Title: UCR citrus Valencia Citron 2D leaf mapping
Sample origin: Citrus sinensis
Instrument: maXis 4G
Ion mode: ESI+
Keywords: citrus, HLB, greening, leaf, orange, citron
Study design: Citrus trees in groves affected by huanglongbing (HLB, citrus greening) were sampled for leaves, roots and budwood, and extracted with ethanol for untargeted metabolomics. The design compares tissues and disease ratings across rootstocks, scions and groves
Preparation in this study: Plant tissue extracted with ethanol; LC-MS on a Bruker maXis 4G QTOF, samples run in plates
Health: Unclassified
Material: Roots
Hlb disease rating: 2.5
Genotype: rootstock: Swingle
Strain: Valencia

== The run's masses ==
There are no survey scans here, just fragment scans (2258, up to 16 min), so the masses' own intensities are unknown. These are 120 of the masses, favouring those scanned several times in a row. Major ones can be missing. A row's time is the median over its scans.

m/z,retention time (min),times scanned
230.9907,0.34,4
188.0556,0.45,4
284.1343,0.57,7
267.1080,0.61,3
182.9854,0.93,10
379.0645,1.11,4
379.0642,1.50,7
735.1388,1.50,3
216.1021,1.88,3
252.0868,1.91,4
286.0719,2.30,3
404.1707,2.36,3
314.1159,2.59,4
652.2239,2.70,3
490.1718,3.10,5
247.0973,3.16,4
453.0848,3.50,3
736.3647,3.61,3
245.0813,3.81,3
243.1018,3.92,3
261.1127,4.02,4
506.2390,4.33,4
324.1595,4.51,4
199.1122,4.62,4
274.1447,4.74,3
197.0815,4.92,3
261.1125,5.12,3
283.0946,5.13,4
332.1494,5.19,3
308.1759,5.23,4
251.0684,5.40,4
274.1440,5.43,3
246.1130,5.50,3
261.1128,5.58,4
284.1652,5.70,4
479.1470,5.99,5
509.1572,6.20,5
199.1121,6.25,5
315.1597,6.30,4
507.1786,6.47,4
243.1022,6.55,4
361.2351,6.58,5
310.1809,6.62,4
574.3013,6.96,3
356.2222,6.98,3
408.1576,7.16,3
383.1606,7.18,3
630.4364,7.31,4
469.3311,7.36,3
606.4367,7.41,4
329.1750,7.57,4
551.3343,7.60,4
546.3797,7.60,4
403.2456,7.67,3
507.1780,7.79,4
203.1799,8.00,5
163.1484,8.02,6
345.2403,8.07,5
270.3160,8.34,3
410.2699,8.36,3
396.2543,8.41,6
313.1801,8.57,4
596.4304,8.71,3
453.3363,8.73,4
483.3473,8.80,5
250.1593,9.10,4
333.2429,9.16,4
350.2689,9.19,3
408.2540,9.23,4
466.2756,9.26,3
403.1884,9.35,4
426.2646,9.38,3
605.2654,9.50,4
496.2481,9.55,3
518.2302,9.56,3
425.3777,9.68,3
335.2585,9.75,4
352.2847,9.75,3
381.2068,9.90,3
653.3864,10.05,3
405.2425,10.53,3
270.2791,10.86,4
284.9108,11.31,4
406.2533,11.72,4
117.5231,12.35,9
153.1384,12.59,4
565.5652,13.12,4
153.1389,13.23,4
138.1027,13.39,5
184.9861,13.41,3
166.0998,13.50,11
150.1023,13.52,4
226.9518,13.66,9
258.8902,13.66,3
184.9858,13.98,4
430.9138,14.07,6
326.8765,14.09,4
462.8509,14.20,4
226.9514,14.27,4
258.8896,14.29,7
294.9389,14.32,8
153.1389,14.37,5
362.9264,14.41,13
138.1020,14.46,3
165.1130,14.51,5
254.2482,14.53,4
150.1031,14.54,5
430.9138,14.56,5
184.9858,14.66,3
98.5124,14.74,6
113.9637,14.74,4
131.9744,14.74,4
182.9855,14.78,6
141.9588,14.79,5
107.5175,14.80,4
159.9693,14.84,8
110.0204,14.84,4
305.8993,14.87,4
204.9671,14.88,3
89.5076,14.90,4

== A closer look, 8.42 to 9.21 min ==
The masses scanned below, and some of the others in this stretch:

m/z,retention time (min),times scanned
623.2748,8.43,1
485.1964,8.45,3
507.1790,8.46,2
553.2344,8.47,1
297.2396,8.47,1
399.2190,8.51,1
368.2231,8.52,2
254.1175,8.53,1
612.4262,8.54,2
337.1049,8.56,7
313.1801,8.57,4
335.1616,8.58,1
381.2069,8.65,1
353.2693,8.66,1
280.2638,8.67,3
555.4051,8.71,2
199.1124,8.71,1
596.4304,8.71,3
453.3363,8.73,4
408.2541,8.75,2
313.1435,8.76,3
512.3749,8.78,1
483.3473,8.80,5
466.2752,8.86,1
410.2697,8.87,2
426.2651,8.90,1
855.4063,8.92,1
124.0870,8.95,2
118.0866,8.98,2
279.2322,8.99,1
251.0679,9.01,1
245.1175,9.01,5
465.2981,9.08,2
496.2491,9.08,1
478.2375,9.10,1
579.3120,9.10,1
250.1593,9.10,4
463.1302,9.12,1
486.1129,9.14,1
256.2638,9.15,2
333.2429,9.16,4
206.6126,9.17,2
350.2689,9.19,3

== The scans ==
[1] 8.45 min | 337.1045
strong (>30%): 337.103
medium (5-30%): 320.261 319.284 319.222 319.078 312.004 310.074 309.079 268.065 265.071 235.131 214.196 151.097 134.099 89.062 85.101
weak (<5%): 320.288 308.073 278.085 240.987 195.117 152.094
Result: By mass alone: 151.097 C6H15O4+, 85.101 C6H13+.

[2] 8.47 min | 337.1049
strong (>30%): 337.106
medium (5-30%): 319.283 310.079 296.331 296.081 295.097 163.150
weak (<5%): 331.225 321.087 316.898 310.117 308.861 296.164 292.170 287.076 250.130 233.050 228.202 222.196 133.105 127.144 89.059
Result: By mass alone: 89.059 C4H9O2+. Often a marker: 89.059 (polyethylene glycol unit); isomers are possible.

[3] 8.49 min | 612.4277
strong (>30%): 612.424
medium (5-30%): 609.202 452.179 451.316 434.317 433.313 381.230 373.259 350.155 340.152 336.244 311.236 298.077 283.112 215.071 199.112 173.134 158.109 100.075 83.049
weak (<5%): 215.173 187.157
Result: Ion formula probably C37H58NO6+.

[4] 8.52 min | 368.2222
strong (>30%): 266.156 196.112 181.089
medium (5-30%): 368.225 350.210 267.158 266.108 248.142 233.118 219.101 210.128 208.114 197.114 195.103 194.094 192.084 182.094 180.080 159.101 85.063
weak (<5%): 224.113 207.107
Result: The ion is C23H30NO3+. Confidence 0.99.
Peaks: 368.225 C23H30NO3+ precursor; 248.142 C15H20O3+•; 233.118 C14H17O3+; 210.128 C15H16N+; 196.112 C14H14N+; 195.103 C11H15O3+; 181.089 C13H11N+•; 180.080 C13H10N+

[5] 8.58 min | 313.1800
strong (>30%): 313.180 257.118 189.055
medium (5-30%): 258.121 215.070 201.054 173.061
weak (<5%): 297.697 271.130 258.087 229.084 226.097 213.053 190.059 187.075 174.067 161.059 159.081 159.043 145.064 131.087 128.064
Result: Likely formula C20H24O3 ([M+H]+, ion C20H25O3+). Confidence 0.95.
Peaks: 313.180 C20H25O3+ precursor; 257.118 C16H17O3+; 215.070 C13H11O3+; 189.055 C11H9O3+; 187.075 C12H11O2+; 173.061 C11H9O2+; 159.081 C11H11O+; 145.064 C10H9O+

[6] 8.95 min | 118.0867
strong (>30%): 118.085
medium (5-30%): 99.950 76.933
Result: The ion is C5H12NO2+. This scan alone may not settle the call.

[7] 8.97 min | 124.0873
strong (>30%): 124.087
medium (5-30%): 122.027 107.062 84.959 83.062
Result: Ion formula probably C6H10N3+. This scan alone may not settle the call.

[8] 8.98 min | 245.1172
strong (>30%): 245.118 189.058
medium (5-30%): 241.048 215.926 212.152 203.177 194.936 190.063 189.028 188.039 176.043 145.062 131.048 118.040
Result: Likely formula C15H16O3 ([M+H]+, ion C15H17O3+).

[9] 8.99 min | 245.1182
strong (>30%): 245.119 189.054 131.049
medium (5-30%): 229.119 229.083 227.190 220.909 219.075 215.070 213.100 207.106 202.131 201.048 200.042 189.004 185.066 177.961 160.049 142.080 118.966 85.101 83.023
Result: The ion is C15H17O3+.

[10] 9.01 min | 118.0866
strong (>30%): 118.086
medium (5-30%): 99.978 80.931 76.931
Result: The ion is C5H12NO2+.

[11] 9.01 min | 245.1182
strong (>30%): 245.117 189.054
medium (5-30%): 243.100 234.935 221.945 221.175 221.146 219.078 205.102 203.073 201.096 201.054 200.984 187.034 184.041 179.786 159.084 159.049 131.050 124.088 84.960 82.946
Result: Tentatively Osthole, COc1ccc2ccc(=O)oc2c1CC=C(C)C (C15H16O3, [M+H]+).

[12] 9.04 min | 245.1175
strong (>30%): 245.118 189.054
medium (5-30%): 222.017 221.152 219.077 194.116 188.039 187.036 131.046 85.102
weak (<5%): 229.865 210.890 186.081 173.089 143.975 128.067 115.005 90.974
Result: Osthole, COc1ccc2ccc(=O)oc2c1CC=C(C)C or a close isomer (C15H16O3, [M+H]+).

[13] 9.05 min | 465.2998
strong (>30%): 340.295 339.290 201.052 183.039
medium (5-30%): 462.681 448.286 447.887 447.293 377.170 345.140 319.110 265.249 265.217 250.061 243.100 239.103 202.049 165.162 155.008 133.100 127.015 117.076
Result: Ion formula probably C23H46O7P+. This scan alone may not settle the call.

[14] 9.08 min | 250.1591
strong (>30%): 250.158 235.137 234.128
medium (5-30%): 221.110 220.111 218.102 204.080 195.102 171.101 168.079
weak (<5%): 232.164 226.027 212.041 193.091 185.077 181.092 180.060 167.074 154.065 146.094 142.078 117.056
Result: Likely formula C18H19N ([M+H]+, ion C18H20N+). Confidence 0.81.
Peaks: 250.158 C18H20N+ precursor; 235.137 C17H17N+•; 234.128 C17H16N+; 154.065 C11H8N+

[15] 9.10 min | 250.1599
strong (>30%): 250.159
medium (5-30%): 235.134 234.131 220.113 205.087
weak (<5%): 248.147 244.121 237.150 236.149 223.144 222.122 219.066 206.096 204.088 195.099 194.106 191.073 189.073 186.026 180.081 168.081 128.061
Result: Ion formula probably C18H20N+.

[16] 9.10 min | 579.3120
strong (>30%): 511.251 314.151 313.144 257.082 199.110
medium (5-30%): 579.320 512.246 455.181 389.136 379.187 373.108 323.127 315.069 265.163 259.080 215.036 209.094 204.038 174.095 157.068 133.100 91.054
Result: Losses from the precursor: C5H8 to 511.251. By mass alone: 91.054 C7H7+.

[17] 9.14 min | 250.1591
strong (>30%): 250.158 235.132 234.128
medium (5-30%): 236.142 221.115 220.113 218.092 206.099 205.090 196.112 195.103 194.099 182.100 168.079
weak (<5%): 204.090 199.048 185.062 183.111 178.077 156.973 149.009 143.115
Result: The ion is C18H20N+. This scan alone may not settle the call.

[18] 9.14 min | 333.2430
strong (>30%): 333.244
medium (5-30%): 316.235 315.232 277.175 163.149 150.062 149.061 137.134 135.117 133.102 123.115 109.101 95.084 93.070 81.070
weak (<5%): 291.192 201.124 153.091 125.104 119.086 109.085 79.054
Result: The ion is C21H33O3+.

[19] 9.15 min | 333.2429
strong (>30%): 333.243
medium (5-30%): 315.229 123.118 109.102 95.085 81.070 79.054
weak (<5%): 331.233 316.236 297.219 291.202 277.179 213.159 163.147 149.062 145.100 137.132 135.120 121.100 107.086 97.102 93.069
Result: Likely formula C21H32O3 ([M+H]+, ion C21H33O3+). Confidence 0.72.
Peaks: 333.243 C21H33O3+ precursor; 137.132 C10H17+; 123.118 C9H15+; 121.100 C9H13+; 109.102 C8H13+; 107.086 C8H11+; 97.102 C7H13+; 95.085 C7H11+; 93.069 C7H9+; 81.070 C6H9+; 79.054 C6H7+

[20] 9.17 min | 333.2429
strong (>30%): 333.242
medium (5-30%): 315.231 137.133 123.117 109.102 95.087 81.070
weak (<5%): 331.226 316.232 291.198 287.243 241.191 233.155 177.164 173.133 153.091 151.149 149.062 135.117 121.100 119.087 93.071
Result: Likely formula C21H32O3 ([M+H]+, ion C21H33O3+). Confidence 0.72.
Peaks: 333.242 C21H33O3+ precursor; 315.231 C21H31O2+; 233.155 C15H21O2+; 177.164 C13H21+; 173.133 C13H17+; 153.091 C9H13O2+; 151.149 C11H19+; 137.133 C10H17+; 135.117 C10H15+; 123.117 C9H15+; 121.100 C9H13+; 109.102 C8H13+; 93.071 C7H9+; 81.070 C6H9+

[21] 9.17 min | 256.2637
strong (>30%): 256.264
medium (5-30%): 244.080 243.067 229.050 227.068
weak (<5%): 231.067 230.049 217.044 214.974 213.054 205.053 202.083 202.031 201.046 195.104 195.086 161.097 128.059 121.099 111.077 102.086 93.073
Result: The ion is C16H34NO+. This scan alone may not settle the call.

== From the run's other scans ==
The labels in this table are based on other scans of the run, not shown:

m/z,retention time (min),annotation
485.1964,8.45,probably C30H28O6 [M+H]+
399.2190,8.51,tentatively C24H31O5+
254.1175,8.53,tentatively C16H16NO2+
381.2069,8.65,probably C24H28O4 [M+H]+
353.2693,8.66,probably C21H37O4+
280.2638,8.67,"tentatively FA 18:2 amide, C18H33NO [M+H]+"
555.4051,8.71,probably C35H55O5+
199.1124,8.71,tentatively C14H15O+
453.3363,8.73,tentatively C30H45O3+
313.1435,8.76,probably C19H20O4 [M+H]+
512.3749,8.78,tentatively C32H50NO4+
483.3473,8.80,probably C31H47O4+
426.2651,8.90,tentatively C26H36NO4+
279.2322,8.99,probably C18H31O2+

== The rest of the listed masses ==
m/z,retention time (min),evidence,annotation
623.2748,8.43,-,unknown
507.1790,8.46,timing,probably [M+Na]+ of the molecule that gives 485.1964 (C30H28O6)
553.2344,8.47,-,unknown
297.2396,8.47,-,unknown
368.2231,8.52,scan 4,C23H30NO3+
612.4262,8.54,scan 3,tentatively C37H58NO6+
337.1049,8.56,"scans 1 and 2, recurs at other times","unknown (perhaps background, or a peak's tail)"
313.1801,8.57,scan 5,probably C20H24O3 [M+H]+
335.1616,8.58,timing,probably [M+Na]+ of the molecule that gives 313.1801 (C20H24O3)
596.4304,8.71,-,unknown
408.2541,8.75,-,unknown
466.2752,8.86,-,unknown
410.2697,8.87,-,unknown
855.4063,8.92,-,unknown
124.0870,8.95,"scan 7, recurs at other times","tentatively C6H10N3+ (perhaps background, or a peak's tail)"
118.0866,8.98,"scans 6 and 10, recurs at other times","probably C5H12NO2+ (perhaps background, or a peak's tail)"
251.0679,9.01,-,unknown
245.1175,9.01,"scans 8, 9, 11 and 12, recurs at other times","likely Osthole or an isomer, C15H16O3 [M+H]+ (perhaps background, or a peak's tail)"
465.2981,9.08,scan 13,tentatively C23H46O7P+
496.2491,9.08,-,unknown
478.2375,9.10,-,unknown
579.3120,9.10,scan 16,unknown
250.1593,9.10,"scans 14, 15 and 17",probably C18H19N [M+H]+
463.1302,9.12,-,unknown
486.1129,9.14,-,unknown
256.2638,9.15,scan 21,probably C16H34NO+
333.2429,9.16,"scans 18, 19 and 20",probably C21H32O3 [M+H]+
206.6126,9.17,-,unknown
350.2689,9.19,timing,probably [M+NH4]+ of the molecule that gives 333.2429 (C21H32O3)

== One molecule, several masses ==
- At 8.45 min, 2 masses probably come from one molecule, C30H28O6: 485.1964 [M+H]+ and 507.1790 [M+Na]+.
- At 8.57 min, 2 masses probably come from one molecule, C20H24O3: 313.1801 [M+H]+ and 335.1616 [M+Na]+.
- At 9.16 min, 2 masses probably come from one molecule, C21H32O3: 333.2429 [M+H]+ and 350.2689 [M+NH4]+.